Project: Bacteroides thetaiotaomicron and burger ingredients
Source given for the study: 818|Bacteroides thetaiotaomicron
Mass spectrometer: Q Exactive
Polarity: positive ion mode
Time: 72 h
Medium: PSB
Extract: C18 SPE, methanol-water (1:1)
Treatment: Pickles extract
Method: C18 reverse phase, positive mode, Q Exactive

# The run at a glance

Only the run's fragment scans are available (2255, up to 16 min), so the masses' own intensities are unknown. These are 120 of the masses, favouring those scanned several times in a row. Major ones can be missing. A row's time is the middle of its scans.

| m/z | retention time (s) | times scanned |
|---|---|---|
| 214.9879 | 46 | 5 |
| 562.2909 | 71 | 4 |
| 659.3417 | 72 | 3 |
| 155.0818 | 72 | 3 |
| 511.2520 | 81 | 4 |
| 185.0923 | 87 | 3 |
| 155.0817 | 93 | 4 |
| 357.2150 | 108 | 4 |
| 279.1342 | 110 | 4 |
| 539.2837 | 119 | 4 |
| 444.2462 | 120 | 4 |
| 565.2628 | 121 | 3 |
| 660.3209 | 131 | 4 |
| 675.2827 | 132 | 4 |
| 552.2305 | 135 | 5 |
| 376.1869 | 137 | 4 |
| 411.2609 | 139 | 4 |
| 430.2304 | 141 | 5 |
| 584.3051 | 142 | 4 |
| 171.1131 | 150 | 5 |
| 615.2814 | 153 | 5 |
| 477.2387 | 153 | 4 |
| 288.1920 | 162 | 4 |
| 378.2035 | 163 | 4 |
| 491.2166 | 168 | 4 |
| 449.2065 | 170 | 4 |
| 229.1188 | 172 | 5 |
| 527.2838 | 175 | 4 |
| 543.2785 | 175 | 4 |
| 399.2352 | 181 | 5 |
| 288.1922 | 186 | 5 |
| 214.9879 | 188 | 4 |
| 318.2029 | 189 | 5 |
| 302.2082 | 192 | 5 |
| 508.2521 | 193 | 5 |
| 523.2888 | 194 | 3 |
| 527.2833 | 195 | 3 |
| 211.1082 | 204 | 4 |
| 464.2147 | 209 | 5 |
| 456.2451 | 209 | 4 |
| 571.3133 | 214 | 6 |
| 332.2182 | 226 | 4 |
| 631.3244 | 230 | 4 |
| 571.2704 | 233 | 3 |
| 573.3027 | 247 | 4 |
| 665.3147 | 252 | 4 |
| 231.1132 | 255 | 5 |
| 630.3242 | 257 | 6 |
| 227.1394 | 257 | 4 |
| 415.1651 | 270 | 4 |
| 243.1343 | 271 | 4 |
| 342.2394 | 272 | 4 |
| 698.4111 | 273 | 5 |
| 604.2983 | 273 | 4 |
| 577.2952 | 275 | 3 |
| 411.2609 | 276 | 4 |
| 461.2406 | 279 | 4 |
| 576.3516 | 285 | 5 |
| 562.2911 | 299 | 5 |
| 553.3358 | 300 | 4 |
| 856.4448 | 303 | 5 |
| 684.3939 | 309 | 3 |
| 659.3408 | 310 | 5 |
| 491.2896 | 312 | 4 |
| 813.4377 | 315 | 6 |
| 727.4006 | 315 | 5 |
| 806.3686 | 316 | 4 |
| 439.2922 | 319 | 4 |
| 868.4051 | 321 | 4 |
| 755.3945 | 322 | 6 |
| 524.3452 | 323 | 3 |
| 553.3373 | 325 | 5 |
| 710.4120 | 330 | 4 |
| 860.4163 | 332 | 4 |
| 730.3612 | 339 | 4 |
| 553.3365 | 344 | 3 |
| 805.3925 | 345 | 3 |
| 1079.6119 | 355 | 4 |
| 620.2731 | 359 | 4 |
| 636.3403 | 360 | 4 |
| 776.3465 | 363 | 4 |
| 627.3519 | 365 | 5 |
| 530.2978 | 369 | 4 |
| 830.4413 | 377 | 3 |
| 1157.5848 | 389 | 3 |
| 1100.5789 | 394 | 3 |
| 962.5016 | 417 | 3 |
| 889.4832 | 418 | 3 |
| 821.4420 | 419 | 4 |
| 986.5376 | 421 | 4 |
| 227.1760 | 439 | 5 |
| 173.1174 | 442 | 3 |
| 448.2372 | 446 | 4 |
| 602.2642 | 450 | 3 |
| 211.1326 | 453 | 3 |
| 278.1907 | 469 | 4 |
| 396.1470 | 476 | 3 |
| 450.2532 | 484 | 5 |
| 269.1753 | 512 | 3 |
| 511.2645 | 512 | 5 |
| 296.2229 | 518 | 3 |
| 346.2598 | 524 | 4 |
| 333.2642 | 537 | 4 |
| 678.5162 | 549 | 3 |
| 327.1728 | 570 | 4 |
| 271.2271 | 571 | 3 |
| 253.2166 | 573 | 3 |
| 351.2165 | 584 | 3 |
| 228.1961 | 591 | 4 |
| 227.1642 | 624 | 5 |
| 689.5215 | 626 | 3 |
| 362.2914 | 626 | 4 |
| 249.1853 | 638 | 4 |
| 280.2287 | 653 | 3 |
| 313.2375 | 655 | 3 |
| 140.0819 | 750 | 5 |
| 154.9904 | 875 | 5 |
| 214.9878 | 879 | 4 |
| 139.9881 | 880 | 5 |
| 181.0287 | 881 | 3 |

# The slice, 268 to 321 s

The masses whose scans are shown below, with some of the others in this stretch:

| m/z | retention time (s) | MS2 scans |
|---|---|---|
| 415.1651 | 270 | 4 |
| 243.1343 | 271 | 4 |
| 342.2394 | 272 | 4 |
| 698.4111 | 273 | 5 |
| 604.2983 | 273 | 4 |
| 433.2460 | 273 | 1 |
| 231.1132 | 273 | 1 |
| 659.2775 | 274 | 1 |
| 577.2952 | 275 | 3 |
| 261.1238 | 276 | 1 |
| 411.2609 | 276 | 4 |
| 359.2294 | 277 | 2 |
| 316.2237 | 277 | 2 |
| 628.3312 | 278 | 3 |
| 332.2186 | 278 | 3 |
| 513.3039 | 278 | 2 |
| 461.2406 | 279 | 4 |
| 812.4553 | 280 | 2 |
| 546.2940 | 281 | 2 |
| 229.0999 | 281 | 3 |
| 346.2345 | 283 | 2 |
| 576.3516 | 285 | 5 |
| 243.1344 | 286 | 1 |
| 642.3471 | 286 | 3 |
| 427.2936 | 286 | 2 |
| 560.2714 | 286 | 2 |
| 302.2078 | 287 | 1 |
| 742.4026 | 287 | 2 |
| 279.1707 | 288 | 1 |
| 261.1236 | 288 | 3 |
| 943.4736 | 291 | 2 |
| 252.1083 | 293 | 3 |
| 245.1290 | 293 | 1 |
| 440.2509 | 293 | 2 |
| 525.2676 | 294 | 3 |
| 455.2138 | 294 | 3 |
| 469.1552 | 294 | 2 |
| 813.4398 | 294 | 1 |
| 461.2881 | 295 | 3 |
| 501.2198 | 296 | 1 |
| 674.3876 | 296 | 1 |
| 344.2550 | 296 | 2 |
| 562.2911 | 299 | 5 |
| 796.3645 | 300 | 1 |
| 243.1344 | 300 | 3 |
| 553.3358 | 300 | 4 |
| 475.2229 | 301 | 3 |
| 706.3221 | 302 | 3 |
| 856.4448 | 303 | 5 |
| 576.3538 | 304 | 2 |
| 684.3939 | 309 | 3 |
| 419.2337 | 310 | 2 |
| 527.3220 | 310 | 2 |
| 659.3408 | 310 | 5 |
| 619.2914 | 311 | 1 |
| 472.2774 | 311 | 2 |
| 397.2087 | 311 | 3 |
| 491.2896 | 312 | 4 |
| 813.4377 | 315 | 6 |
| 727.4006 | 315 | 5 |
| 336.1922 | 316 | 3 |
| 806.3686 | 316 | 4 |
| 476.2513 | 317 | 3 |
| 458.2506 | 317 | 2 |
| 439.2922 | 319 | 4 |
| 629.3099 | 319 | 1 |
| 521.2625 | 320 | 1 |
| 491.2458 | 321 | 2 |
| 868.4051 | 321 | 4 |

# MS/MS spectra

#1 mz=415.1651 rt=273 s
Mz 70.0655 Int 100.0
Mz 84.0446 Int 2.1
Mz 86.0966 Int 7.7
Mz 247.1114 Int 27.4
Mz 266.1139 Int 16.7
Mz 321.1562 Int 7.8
C17H27N4O6S+; most likely C17H26N4O6S as [M+H]+. No structure assigned. (p = 0.96). Likely class: Polypeptides.
Peak formulas, by exact mass: 321.1562 C15H21N4O4+ (C2H6O2S lost) | 266.1139 C12H16N3O4+ | 247.1114 C10H19N2O3S+ | 86.0966 C5H12N+ | 70.0655 C4H8N+
Structure candidates for C17H26N4O6S [M+H]+, most likely first: CSCCC(NC(=O)C1CCCN1C(=O)CNC(=O)C1CCC(=O)N1)C(=O)O (in silico) (21%) | not listed (79%)

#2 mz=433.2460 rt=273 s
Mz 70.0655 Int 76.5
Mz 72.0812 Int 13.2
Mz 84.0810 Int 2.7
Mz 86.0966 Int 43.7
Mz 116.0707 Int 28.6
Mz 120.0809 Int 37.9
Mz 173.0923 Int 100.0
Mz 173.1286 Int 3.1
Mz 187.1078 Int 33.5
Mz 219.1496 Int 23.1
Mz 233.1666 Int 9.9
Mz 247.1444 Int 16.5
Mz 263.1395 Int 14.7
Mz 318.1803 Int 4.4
C22H33N4O5+; most likely C22H32N4O5 as [M+H]+. No structure assigned. (p = 0.98).
Peak formulas, by exact mass: 263.1395 C14H19N2O3+ | 247.1444 C14H19N2O2+ | 219.1496 C13H19N2O+ | 187.1078 C8H15N2O3+ | 173.0923 C7H13N2O3+ | 120.0809 C8H10N+ | 116.0707 C5H10NO2+ | 86.0966 C5H12N+ | 72.0812 C4H10N+ | 70.0655 C4H8N+

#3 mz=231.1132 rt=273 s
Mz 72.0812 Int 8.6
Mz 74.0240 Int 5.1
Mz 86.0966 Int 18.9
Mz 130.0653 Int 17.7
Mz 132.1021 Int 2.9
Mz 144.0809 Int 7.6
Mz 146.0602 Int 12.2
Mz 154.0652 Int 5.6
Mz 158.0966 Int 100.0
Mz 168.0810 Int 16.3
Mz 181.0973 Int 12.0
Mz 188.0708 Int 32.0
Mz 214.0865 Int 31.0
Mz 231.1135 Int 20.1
C13H14N2O2, seen as [M+H]+. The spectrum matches Tetrahydroharman-3-carboxylic acid, CC1NC(C(=O)O)Cc2c1[nH]c1ccccc21 (MSI level 2). A positional isomer or stereoisomer could give the same spectrum. (Alkaloids and derivatives > Harmala alkaloids).
Peak formulas, by exact mass: 231.1135 C13H15N2O2+ precursor | 214.0865 C13H12NO2+ (NH3 lost) | 188.0708 C11H10NO2+ (C2H5N lost) | 168.0810 C12H10N+ (CH5NO2 lost) | 158.0966 C11H12N+ (C2H3NO2 lost) | 154.0652 C11H8N+ (C2H7NO2 lost) | 146.0602 C9H8NO+ (C4H7NO lost) | 144.0809 C10H10N+ (C3H5NO2 lost) | 130.0653 C9H8N+ indolylmethyl (quinolinium) | 74.0240 C2H4NO2+

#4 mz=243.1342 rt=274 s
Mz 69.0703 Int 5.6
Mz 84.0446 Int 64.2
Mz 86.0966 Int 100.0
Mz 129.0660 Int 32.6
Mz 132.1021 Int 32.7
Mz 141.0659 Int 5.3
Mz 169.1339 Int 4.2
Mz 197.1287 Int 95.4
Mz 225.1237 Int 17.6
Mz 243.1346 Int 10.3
Composition C11H19N2O4+; not identified further. (p = 1.00). Likely class: Carboxylic acids and derivatives.
Peak formulas, by exact mass: 243.1346 C11H19N2O4+ precursor | 225.1237 C11H17N2O3+ (H2O lost) | 197.1287 C10H17N2O2+ (CH2O2 lost) | 169.1339 C9H17N2O+ (C2H2O3 lost) | 141.0659 C6H9N2O2+ | 132.1021 C6H14NO2+ | 129.0660 C5H9N2O2+ | 86.0966 C5H12N+ | 84.0446 C4H6NO+ | 69.0703 C5H9+

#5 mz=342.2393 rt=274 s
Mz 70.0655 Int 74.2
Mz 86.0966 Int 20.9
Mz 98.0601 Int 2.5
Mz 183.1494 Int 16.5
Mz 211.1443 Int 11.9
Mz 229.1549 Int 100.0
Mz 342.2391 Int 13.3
[M+H]+, C17H31N3O4, CCC(C)C(N)C(=O)N1CCCC1C(=O)NC(C(=O)O)C(C)CC, diprotin A [level 2] No standard was run, so an isomer is possible. (Organic acids and derivatives / Carboxylic acids and derivatives).
Peak formulas, by exact mass: 342.2391 C17H32N3O4+ precursor | 229.1549 C11H21N2O3+ | 211.1443 C11H19N2O2+ | 183.1494 C10H19N2O+ | 98.0601 C5H8NO+ | 86.0966 C5H12N+ | 70.0655 C4H8N+

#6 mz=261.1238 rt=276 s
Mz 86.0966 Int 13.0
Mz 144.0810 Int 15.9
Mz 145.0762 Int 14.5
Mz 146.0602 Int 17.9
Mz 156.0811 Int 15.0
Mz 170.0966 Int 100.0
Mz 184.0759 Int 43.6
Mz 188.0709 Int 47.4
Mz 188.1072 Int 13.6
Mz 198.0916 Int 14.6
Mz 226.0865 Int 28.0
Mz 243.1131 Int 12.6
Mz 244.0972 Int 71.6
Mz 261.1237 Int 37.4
Precursor ion composition C14H17N2O3+; no structure assigned.
Peak formulas, by exact mass: 261.1237 C14H17N2O3+ precursor | 244.0972 C14H14NO3+ (NH3 lost) | 243.1131 C14H15N2O2+ (H2O lost) | 226.0865 C14H12NO2+ (H2O + NH3 lost) | 198.0916 C13H12NO+ (CH5NO2 lost) | 188.1072 C12H14NO+ (C2H3NO2 lost) | 188.0709 C11H10NO2+ (C3H7NO lost) | 184.0759 C12H10NO+ (C2H7NO2 lost) | 170.0966 C12H12N+ (C2H5NO3 lost) | 156.0811 C11H10N+ | 146.0602 C9H8NO+ | 145.0762 C9H9N2+ | 144.0810 C10H10N+ | 86.0966 C5H12N+

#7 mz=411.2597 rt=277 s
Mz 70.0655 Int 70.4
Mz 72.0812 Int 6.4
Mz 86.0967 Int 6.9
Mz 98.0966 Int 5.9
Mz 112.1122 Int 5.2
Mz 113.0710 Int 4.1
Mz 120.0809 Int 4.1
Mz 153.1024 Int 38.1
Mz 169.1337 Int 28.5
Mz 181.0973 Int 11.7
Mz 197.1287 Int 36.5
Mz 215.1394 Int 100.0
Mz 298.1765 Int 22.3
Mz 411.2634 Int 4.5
C20H35N4O5+; most likely C20H34N4O5 as [M+H]+. No structure assigned. (p = 0.98). Likely class: Polypeptides.
Peak formulas, by exact mass: 411.2634 C20H35N4O5+ precursor | 298.1765 C14H24N3O4+ | 215.1394 C10H19N2O3+ | 197.1287 C10H17N2O2+ | 181.0973 C9H13N2O2+ | 169.1337 C9H17N2O+ | 153.1024 C8H13N2O+ | 120.0809 C8H10N+ | 113.0710 C5H9N2O+ | 112.1122 C7H14N+ | 98.0966 C6H12N+ | 86.0967 C5H12N+ | 72.0812 C4H10N+ | 70.0655 C4H8N+

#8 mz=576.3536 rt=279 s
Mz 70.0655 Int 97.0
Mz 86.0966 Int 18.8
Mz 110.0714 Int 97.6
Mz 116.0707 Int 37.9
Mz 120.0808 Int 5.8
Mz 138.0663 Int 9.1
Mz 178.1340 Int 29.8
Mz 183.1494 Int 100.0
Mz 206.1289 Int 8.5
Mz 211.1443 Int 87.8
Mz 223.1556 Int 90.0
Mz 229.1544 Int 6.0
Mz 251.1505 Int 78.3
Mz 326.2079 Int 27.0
C28H46N7O6+; most likely C28H45N7O6 as [M+H]+. No structure assigned. (p = 1.00). Likely class: Polypeptides.
Peak formulas, by exact mass: 326.2079 C16H28N3O4+ | 251.1505 C12H19N4O2+ | 229.1544 C11H21N2O3+ | 223.1556 C11H19N4O+ | 211.1443 C11H19N2O2+ | 206.1289 C11H16N3O+ | 183.1494 C10H19N2O+ | 178.1340 C10H16N3+ | 138.0663 C6H8N3O+ | 120.0808 C8H10N+ | 116.0707 C5H10NO2+ | 110.0714 C5H8N3+ | 86.0966 C5H12N+ | 70.0655 C4H8N+

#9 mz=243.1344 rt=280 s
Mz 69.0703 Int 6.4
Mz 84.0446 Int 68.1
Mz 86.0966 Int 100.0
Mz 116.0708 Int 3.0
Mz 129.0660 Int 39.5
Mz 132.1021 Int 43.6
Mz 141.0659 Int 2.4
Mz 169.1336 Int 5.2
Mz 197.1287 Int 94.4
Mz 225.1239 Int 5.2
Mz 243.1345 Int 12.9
Level 3: related to the [M+H]+ ion of Pyroglutamylvaline, CC(C)C(NC(=O)C1CCC(=O)N1)C(=O)O, with +CH2 (+14.0157 Da). Likely C11H18N2O4, observed as [M+H]+. Suggests one more CH2 (methylated form or homolog). Treat the relationship as a lead only.
Peak formulas, by exact mass: 243.1345 C11H19N2O4+ precursor | 225.1239 C11H17N2O3+ (H2O lost) | 197.1287 C10H17N2O2+ (CH2O2 lost) | 169.1336 C9H17N2O+ (C2H2O3 lost) | 132.1021 C6H14NO2+ | 129.0660 C5H9N2O2+ | 116.0708 C5H10NO2+ | 86.0966 C5H12N+ | 84.0446 C4H6NO+ | 69.0703 C5H9+

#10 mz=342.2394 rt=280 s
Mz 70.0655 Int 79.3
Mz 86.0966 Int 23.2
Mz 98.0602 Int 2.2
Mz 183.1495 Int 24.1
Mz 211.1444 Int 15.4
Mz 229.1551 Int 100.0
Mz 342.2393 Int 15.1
Level 2: diprotin A | C17H31N3O4 | [M+H]+ | C(N)(C(=O)N1CCCC1C(=O)NC(C(=O)O)C(C)CC)C(C)CC Isomers are not excluded. Class: Carboxylic acids and derivatives.
Peak formulas, by exact mass: 342.2393 C17H32N3O4+ precursor | 229.1551 C11H21N2O3+ | 211.1444 C11H19N2O2+ | 183.1495 C10H19N2O+ | 98.0602 C5H8NO+ | 86.0966 C5H12N+ | 70.0655 C4H8N+

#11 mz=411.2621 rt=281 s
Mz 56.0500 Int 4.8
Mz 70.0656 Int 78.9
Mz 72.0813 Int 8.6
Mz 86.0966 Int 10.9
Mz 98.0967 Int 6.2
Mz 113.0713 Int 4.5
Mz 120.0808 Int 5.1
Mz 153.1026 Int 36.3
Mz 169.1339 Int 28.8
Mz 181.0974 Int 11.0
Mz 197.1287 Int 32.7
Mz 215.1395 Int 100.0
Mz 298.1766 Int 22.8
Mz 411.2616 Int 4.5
C20H35N4O5+; most likely C20H34N4O5 as [M+H]+. No structure assigned. (p = 0.98). Likely class: Polypeptides.
Peak formulas, by exact mass: 411.2616 C20H35N4O5+ precursor | 298.1766 C14H24N3O4+ | 215.1395 C10H19N2O3+ | 197.1287 C10H17N2O2+ | 181.0974 C9H13N2O2+ | 169.1339 C9H17N2O+ | 153.1026 C8H13N2O+ | 120.0808 C8H10N+ | 113.0713 C5H9N2O+ | 98.0967 C6H12N+ | 86.0966 C5H12N+ | 72.0813 C4H10N+ | 70.0656 C4H8N+ | 56.0500 C3H6N+

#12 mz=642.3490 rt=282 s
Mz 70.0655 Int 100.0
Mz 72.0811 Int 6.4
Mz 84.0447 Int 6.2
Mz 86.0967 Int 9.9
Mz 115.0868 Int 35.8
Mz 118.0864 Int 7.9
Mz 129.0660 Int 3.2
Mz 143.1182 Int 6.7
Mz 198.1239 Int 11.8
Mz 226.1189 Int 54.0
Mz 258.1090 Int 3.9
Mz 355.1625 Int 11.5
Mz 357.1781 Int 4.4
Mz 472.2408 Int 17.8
C28H48N7O10+; most likely C28H47N7O10 as [M+H]+. No structure assigned. (p = 1.00).
Peak formulas, by exact mass: 472.2408 C20H34N5O8+ | 357.1781 C15H25N4O6+ | 355.1625 C15H23N4O6+ | 226.1189 C10H16N3O3+ | 198.1239 C9H16N3O2+ | 143.1182 C7H15N2O+ | 118.0864 C5H12NO2+ | 115.0868 C5H11N2O+ | 86.0967 C5H12N+ | 84.0447 C4H6NO+ | 72.0811 C4H10N+ | 70.0655 C4H8N+

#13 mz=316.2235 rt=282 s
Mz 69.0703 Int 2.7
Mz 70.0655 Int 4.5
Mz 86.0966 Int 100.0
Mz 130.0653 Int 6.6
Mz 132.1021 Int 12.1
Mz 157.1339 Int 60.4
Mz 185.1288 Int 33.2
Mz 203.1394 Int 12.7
C15H30N3O4+; most likely C15H29N3O4 as [M+H]+. No structure assigned. (p = 1.00).
Peak formulas, by exact mass: 203.1394 C9H19N2O3+ | 185.1288 C9H17N2O2+ | 157.1339 C8H17N2O+ | 132.1021 C6H14NO2+ | 130.0653 C9H8N+ | 86.0966 C5H12N+ | 70.0655 C4H8N+
Structure candidates for C15H29N3O4 [M+H]+, most likely first: Leu-Ala-Leu, CC(C)CC(N)C(=O)NC(C)C(=O)NC(CC(C)C)C(=O)O (13%) | not listed (87%)

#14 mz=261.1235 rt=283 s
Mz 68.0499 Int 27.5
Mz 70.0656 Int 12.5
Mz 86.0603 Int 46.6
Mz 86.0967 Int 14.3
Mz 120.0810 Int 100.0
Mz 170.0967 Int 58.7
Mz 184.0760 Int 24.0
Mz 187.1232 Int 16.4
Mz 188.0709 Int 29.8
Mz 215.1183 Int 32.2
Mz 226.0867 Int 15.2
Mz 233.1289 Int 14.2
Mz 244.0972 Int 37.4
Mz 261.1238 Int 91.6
Composition C14H17N2O3+; not identified further. (p = 0.99). Likely class: Carboxylic acids and derivatives.
Peak formulas, by exact mass: 261.1238 C14H17N2O3+ precursor | 244.0972 C14H14NO3+ (NH3 lost) | 233.1289 C13H17N2O2+ (CO lost) | 226.0867 C14H12NO2+ (H2O + NH3 lost) | 215.1183 C13H15N2O+ (CH2O2 lost) | 188.0709 C11H10NO2+ (C3H7NO lost) | 187.1232 C12H15N2+ (C2H2O3 lost) | 184.0760 C12H10NO+ (C2H7NO2 lost) | 170.0967 C12H12N+ (C2H5NO3 lost) | 120.0810 C8H10N+ | 86.0967 C5H12N+ | 86.0603 C4H8NO+ | 70.0656 C4H8N+ | 68.0499 C4H6N+

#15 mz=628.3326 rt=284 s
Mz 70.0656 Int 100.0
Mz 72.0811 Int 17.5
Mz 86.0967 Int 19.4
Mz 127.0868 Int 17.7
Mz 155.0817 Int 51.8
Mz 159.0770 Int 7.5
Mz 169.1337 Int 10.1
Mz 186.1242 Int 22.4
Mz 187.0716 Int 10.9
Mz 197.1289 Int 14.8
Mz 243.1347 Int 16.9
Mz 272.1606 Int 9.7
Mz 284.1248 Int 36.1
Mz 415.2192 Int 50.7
C27H46N7O10+; most likely C27H45N7O10 as [M+H]+. No structure assigned. (p = 0.93). Likely class: Carboxylic acids and derivatives.
Peak formulas, by exact mass: 415.2192 C18H31N4O7+ | 284.1248 C12H18N3O5+ | 272.1606 C12H22N3O4+ | 197.1289 C10H17N2O2+ | 187.0716 C7H11N2O4+ | 186.1242 C8H16N3O2+ | 169.1337 C9H17N2O+ | 159.0770 C6H11N2O3+ | 155.0817 C7H11N2O2+ | 127.0868 C6H11N2O+ | 86.0967 C5H12N+ | 72.0811 C4H10N+ | 70.0656 C4H8N+

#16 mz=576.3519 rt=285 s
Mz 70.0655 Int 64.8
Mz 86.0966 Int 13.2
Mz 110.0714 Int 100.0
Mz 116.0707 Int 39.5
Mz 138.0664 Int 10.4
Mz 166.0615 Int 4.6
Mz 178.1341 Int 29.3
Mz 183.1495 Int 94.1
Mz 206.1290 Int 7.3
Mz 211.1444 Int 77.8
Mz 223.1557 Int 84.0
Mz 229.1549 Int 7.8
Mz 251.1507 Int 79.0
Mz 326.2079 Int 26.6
C28H46N7O6+; most likely C28H45N7O6 as [M+H]+. No structure assigned. (p = 1.00). Likely class: Polypeptides.
Peak formulas, by exact mass: 326.2079 C16H28N3O4+ | 251.1507 C12H19N4O2+ | 229.1549 C11H21N2O3+ | 223.1557 C11H19N4O+ | 211.1444 C11H19N2O2+ | 206.1290 C11H16N3O+ | 183.1495 C10H19N2O+ | 178.1341 C10H16N3+ | 166.0615 C7H8N3O2+ | 138.0664 C6H8N3O+ | 116.0707 C5H10NO2+ | 110.0714 C5H8N3+ | 86.0966 C5H12N+ | 70.0655 C4H8N+

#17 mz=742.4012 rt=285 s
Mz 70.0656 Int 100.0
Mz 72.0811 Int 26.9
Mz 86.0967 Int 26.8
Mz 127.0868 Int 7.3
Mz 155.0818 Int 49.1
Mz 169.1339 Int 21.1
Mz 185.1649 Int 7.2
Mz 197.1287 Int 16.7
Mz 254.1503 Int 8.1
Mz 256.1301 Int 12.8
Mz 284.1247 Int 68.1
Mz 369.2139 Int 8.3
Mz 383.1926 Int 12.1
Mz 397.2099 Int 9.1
C33H56N7O12+; most likely C33H55N7O12 as [M+H]+. No structure assigned. (p = 0.97).
Peak formulas, by exact mass: 284.1247 C12H18N3O5+ | 254.1503 C12H20N3O3+ | 197.1287 C10H17N2O2+ | 185.1649 C10H21N2O+ | 169.1339 C9H17N2O+ | 155.0818 C7H11N2O2+ | 127.0868 C6H11N2O+ | 86.0967 C5H12N+ | 72.0811 C4H10N+ | 70.0656 C4H8N+
Structure candidates for C33H55N7O12 [M+H]+, most likely first: CCC(C)C(NC(=O)C(CCC(=O)O)NC(=O)CNC(=O)C1CCCN1C(=O)C(N)C(C)C)C(=O)NC(C(=O)NC(CCC(=O)O)C(=O)O)C(C)C (43%) | CC(C)CC(NC(=O)C(CCC(=O)O)NC(=O)CNC(=O)C1CCCN1C(=O)C(N)C(C)C)C(=O)NC(C(=O)NC(CCC(=O)O)C(=O)O)C(C)C (in silico) (3%) | not listed (54%)

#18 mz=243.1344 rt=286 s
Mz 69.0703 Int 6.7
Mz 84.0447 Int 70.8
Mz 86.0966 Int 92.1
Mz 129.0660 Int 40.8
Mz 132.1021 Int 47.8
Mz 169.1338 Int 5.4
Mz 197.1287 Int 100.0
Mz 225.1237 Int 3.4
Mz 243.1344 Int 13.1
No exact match. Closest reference: Pyroglutamylvaline, CC(C)C(NC(=O)C1CCC(=O)N1)C(=O)O ([M+H]+ 229.1183), shifted by +14.0157 (+CH2). Formula C11H18N2O4, [M+H]+. Likely change: one more CH2 (methylated form or homolog). Treat the relationship as a lead only.
Peak formulas, by exact mass: 243.1344 C11H19N2O4+ precursor | 225.1237 C11H17N2O3+ (H2O lost) | 197.1287 C10H17N2O2+ (CH2O2 lost) | 169.1338 C9H17N2O+ (C2H2O3 lost) | 132.1021 C6H14NO2+ | 129.0660 C5H9N2O2+ | 86.0966 C5H12N+ | 84.0447 C4H6NO+ | 69.0703 C5H9+

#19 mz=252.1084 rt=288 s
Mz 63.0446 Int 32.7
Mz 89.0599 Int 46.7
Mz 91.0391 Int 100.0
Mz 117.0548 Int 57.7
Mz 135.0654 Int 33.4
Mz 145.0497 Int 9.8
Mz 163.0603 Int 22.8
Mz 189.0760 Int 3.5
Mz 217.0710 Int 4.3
Composition C9H18NO7+; not identified further. (p = 1.00). Likely class: Carboxylic acids and derivatives.
Peak formulas, by exact mass: 217.0710 C9H13O6+ (H2O + NH3 lost) | 163.0603 C6H11O5+ (C3H7NO2 lost) | 145.0497 C6H9O4+ | 135.0654 C5H11O4+ | 117.0548 C5H9O3+ | 91.0391 C3H7O3+ | 89.0599 C4H9O2+ | 63.0446 C2H7O2+

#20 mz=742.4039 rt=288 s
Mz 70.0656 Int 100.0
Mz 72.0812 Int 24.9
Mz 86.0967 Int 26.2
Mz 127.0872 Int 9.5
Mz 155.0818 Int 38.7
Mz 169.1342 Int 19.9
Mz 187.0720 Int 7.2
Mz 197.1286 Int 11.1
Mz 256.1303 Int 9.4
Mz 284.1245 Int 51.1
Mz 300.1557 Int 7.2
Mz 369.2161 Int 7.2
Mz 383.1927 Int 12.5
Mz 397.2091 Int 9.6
Small ions: 169.1342 C9H17N2O+, 155.0818 C7H11N2O2+, 127.0872 C6H11N2O+, 86.0967 C5H12N+, 72.0812 C4H10N+, 70.0656 C4H8N+. Commonly read as 86.0967 (leucine or isoleucine immonium), 70.0656 (proline immonium), though other structures fit. No confident formula. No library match.

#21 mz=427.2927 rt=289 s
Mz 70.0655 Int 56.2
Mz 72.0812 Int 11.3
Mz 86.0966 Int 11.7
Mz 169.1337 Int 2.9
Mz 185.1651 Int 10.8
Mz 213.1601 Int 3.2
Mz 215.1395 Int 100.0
C21H39N4O5+; most likely C21H38N4O5 as [M+H]+. No structure assigned. (p = 1.00). Likely class: Polypeptides.
Peak formulas, by exact mass: 215.1395 C10H19N2O3+ | 185.1651 C10H21N2O+ | 86.0966 C5H12N+ | 72.0812 C4H10N+ | 70.0655 C4H8N+
Structure candidates for C21H38N4O5 [M+H]+, most likely first: CC(C)CC(NC(=O)C(N)C(C)C)C(=O)N1CCCC1C(=O)NC(C(=O)O)C(C)C (15%) | CCC(C)C(NC(=O)C(N)C(C)C)C(=O)N1CCCC1C(=O)NC(C(=O)O)C(C)C (in silico) (7%) | not listed (78%)

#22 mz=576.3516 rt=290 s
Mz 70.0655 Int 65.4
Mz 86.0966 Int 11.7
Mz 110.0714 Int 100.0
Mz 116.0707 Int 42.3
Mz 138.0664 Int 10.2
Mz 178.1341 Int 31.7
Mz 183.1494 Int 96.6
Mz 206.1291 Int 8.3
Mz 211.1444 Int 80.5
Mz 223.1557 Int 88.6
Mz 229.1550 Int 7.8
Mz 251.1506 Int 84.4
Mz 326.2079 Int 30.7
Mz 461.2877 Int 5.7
C28H46N7O6+; most likely C28H45N7O6 as [M+H]+. No structure assigned. (p = 1.00). Likely class: Polypeptides.
Peak formulas, by exact mass: 461.2877 C23H37N6O4+ | 326.2079 C16H28N3O4+ | 251.1506 C12H19N4O2+ | 229.1550 C11H21N2O3+ | 223.1557 C11H19N4O+ | 211.1444 C11H19N2O2+ | 206.1291 C11H16N3O+ | 183.1494 C10H19N2O+ | 178.1341 C10H16N3+ | 138.0664 C6H8N3O+ | 116.0707 C5H10NO2+ | 110.0714 C5H8N3+ | 86.0966 C5H12N+ | 70.0655 C4H8N+

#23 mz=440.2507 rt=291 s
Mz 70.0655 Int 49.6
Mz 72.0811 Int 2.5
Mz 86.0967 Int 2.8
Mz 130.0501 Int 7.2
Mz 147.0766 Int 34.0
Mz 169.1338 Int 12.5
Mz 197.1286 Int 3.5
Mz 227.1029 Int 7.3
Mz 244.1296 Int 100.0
C20H34N5O6+; most likely C20H33N5O6 as [M+H]+. No structure assigned. (p = 1.00). Likely class: Polypeptides.
Peak formulas, by exact mass: 244.1296 C10H18N3O4+ | 227.1029 C10H15N2O4+ | 169.1338 C9H17N2O+ | 147.0766 C5H11N2O3+ | 130.0501 C5H8NO3+ | 70.0655 C4H8N+
Structure candidates for C20H33N5O6 [M+H]+, most likely first: CC(C)C(NC(=O)C1CCCN1)C(=O)N1CCCC1C(=O)NC(CCC(N)=O)C(=O)O (in silico) (22%) | not listed (78%)

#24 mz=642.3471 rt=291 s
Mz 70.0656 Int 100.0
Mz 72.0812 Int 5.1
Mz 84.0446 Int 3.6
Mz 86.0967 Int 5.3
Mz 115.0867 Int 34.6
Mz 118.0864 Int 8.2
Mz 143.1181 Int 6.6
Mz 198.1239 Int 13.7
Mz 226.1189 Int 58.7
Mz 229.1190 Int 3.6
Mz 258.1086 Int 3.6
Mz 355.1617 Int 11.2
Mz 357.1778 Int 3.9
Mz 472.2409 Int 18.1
C28H48N7O10+; most likely C28H47N7O10 as [M+H]+. No structure assigned. (p = 1.00).
Peak formulas, by exact mass: 472.2409 C20H34N5O8+ | 226.1189 C10H16N3O3+ | 198.1239 C9H16N3O2+ | 143.1181 C7H15N2O+ | 118.0864 C5H12NO2+ | 115.0867 C5H11N2O+ | 86.0967 C5H12N+ | 72.0812 C4H10N+ | 70.0656 C4H8N+

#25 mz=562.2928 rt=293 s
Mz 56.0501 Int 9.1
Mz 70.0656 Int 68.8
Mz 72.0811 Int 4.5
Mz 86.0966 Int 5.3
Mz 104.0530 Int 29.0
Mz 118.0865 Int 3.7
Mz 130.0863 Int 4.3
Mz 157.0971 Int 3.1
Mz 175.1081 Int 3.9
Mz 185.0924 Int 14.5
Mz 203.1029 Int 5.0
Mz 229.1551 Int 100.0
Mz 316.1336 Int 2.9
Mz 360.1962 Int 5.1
C24H44N5O8S+; most likely C24H43N5O8S as [M+H]+. No structure assigned. (p = 0.96).
Peak formulas, by exact mass: 360.1962 C16H30N3O4S+ | 229.1551 C11H21N2O3+ | 203.1029 C8H15N2O4+ | 185.0924 C8H13N2O3+ | 130.0863 C6H12NO2+ | 104.0530 C4H10NS+ | 86.0966 C5H12N+ | 72.0811 C4H10N+ | 70.0656 C4H8N+ | 56.0501 C3H6N+
Structure candidates for C24H43N5O8S [M+H]+, most likely first: CSCCC(NC(=O)C(NC(=O)C(N)C(C)O)C(C)O)C(=O)N1CCCC1C(=O)NC(CC(C)C)C(=O)O (in silico) (7%) | CCC(C)C(NC(=O)C1CCCN1C(=O)C(CCSC)NC(=O)C(NC(=O)C(N)C(C)O)C(C)O)C(=O)O (in silico) (5%) | not listed (88%)

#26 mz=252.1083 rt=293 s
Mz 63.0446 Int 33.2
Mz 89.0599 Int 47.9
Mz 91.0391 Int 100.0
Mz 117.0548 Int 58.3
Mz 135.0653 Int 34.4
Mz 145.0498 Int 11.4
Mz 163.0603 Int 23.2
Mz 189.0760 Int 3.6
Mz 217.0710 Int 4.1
Composition C9H18NO7+; not identified further. (p = 1.00). Likely class: Carboxylic acids and derivatives.
Peak formulas, by exact mass: 217.0710 C9H13O6+ (H2O + NH3 lost) | 163.0603 C6H11O5+ (C3H7NO2 lost) | 145.0498 C6H9O4+ | 135.0653 C5H11O4+ | 117.0548 C5H9O3+ | 91.0391 C3H7O3+ | 89.0599 C4H9O2+ | 63.0446 C2H7O2+

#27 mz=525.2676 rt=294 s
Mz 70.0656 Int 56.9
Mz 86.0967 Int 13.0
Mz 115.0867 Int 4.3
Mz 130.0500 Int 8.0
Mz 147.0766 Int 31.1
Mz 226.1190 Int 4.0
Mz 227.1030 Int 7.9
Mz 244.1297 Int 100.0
Composition C23H37N6O8+; not identified further. (p = 0.94). Likely class: Polypeptides.
Peak formulas, by exact mass: 244.1297 C10H18N3O4+ | 227.1030 C10H15N2O4+ | 147.0766 C5H11N2O3+ | 130.0500 C5H8NO3+ | 115.0867 C5H11N2O+ | 86.0967 C5H12N+ | 70.0656 C4H8N+

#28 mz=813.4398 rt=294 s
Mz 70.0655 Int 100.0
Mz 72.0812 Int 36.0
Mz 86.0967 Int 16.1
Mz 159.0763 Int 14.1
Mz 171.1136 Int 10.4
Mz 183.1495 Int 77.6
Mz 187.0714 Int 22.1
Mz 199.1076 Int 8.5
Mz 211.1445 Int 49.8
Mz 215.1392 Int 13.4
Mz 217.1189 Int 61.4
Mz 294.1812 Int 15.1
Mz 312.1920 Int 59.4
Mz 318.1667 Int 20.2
C36H61N8O13+; most likely C36H60N8O13 as [M+H]+. No structure assigned. (p = 0.98). Likely class: Polypeptides.
Peak formulas, by exact mass: 312.1920 C15H26N3O4+ | 294.1812 C15H24N3O3+ | 217.1189 C9H17N2O4+ | 215.1392 C10H19N2O3+ | 211.1445 C11H19N2O2+ | 199.1076 C9H15N2O3+ | 187.0714 C7H11N2O4+ | 183.1495 C10H19N2O+ | 171.1136 C8H15N2O2+ | 159.0763 C6H11N2O3+ | 86.0967 C5H12N+ | 72.0812 C4H10N+ | 70.0655 C4H8N+

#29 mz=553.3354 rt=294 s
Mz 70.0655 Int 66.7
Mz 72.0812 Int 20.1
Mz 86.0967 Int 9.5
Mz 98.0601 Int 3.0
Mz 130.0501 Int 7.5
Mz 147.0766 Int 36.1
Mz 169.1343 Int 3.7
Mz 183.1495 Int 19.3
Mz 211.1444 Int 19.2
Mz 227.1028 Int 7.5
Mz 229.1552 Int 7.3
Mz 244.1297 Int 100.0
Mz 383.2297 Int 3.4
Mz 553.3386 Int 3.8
C26H45N6O7+; most likely C26H44N6O7 as [M+H]+. No structure assigned. (p = 0.99).
Peak formulas, by exact mass: 553.3386 C26H45N6O7+ precursor | 244.1297 C10H18N3O4+ | 229.1552 C11H21N2O3+ | 227.1028 C10H15N2O4+ | 211.1444 C11H19N2O2+ | 183.1495 C10H19N2O+ | 147.0766 C5H11N2O3+ | 130.0501 C5H8NO3+ | 86.0967 C5H12N+ | 72.0812 C4H10N+ | 70.0655 C4H8N+
Structure candidates for C26H44N6O7 [M+H]+, most likely first: CC(C)CC(N)C(=O)N1CCCC1C(=O)NC(C(=O)N1CCCC1C(=O)NC(CCC(N)=O)C(=O)O)C(C)C (54%) | not listed (46%)

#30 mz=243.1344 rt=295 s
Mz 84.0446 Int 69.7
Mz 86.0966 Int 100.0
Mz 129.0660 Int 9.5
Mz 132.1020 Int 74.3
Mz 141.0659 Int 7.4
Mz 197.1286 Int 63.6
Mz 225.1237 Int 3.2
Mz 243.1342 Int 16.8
Composition C11H19N2O4+; not identified further. (p = 1.00). Likely class: Carboxylic acids and derivatives.
Peak formulas, by exact mass: 243.1342 C11H19N2O4+ precursor | 197.1286 C10H17N2O2+ (CH2O2 lost) | 141.0659 C6H9N2O2+ | 132.1020 C6H14NO2+ | 129.0660 C5H9N2O2+ | 86.0966 C5H12N+ | 84.0446 C4H6NO+

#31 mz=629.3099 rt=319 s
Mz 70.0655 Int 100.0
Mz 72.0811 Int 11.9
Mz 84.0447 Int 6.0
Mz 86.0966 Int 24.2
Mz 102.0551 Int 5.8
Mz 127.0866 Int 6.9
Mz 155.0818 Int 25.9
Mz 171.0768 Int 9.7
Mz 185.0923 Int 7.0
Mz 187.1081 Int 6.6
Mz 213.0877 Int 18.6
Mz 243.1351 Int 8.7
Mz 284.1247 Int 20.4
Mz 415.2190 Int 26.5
Small ions: 171.0768 C7H11N2O3+, 155.0818 C7H11N2O2+, 127.0866 C6H11N2O+, 102.0551 C4H8NO2+, 86.0966 C5H12N+, 84.0447 C4H6NO+, 72.0811 C4H10N+, 70.0655 C4H8N+. Commonly read as 86.0966 (leucine or isoleucine immonium), 70.0655 (proline immonium), though other structures fit. No confident formula. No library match.

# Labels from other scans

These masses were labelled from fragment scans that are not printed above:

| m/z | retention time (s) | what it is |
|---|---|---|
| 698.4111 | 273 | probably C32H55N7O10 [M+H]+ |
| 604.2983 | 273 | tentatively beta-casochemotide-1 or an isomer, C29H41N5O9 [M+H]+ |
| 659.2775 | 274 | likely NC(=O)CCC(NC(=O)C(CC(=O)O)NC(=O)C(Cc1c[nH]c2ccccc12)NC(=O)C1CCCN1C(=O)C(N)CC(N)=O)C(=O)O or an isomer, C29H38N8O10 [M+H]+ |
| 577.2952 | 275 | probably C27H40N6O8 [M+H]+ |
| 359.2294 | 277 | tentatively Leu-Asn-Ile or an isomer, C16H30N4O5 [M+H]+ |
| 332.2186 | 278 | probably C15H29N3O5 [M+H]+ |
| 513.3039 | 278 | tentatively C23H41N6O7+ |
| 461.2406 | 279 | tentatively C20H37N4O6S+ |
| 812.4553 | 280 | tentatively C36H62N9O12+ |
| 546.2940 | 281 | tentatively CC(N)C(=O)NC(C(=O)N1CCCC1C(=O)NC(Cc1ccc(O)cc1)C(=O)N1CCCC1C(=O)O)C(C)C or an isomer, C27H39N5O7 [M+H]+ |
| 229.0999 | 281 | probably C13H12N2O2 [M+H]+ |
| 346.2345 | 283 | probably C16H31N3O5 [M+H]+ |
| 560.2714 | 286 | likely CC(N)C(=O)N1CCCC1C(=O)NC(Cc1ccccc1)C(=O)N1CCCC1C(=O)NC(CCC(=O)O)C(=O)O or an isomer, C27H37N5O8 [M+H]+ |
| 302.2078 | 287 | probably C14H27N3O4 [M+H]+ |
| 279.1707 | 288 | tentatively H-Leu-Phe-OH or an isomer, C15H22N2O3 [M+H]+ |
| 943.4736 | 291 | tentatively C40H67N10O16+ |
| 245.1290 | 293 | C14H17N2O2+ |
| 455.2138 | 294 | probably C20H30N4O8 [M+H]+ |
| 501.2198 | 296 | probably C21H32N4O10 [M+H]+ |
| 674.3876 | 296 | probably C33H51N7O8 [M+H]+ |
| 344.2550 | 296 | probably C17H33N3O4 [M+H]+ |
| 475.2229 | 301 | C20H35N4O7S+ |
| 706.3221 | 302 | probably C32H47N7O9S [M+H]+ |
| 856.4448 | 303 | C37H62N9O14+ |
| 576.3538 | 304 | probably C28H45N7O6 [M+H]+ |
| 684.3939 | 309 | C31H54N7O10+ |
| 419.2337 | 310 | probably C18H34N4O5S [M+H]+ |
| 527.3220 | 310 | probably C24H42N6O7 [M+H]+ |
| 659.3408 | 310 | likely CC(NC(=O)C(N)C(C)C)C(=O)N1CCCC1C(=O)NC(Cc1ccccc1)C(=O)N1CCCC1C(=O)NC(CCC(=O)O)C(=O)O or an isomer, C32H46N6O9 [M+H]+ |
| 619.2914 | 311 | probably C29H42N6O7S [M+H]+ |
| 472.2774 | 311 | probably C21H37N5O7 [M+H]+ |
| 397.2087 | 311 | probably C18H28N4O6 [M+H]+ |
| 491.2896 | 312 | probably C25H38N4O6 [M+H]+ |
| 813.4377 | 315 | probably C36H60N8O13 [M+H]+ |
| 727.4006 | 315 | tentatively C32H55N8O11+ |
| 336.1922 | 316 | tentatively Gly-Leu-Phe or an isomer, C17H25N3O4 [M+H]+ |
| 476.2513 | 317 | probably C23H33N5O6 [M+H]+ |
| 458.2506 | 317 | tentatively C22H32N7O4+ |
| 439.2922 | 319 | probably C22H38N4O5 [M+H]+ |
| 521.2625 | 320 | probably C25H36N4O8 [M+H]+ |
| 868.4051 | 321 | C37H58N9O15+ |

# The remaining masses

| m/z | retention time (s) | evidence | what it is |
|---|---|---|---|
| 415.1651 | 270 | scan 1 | probably C17H26N4O6S [M+H]+ |
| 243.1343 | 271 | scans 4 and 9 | probably C11H18N2O4 [M+H]+ |
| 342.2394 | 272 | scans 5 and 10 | putatively diprotin A or an isomer, C17H31N3O4 [M+H]+ |
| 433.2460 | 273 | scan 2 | probably C22H32N4O5 [M+H]+ |
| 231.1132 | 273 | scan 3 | putatively Tetrahydroharman-3-carboxylic acid, C13H14N2O2 [M+H]+ |
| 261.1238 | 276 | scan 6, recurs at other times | C14H17N2O3+ (perhaps background, or a peak's tail) |
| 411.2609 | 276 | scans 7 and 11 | probably C20H34N4O5 [M+H]+ |
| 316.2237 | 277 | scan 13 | probably C15H29N3O4 [M+H]+ |
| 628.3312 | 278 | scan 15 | probably C27H45N7O10 [M+H]+ |
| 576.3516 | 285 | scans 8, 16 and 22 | probably C28H45N7O6 [M+H]+ |
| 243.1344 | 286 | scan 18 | probably C11H18N2O4 [M+H]+ |
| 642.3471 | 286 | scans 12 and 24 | probably C28H47N7O10 [M+H]+ |
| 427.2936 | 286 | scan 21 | probably C21H38N4O5 [M+H]+ |
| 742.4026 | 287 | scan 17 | probably C33H55N7O12 [M+H]+ |
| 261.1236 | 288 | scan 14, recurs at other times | C14H17N2O3+ (perhaps background, or a peak's tail) |
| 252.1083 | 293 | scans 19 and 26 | C9H18NO7+ |
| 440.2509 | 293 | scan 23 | probably C20H33N5O6 [M+H]+ |
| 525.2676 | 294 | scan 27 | C23H37N6O8+ |
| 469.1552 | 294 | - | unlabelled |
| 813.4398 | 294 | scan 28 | probably C36H60N8O13 [M+H]+ |
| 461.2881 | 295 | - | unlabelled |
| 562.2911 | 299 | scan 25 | probably C24H43N5O8S [M+H]+ |
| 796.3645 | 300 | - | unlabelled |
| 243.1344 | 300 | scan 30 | C11H19N2O4+ |
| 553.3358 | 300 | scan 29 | probably C26H44N6O7 [M+H]+ |
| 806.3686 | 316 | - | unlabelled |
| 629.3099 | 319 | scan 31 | unlabelled |
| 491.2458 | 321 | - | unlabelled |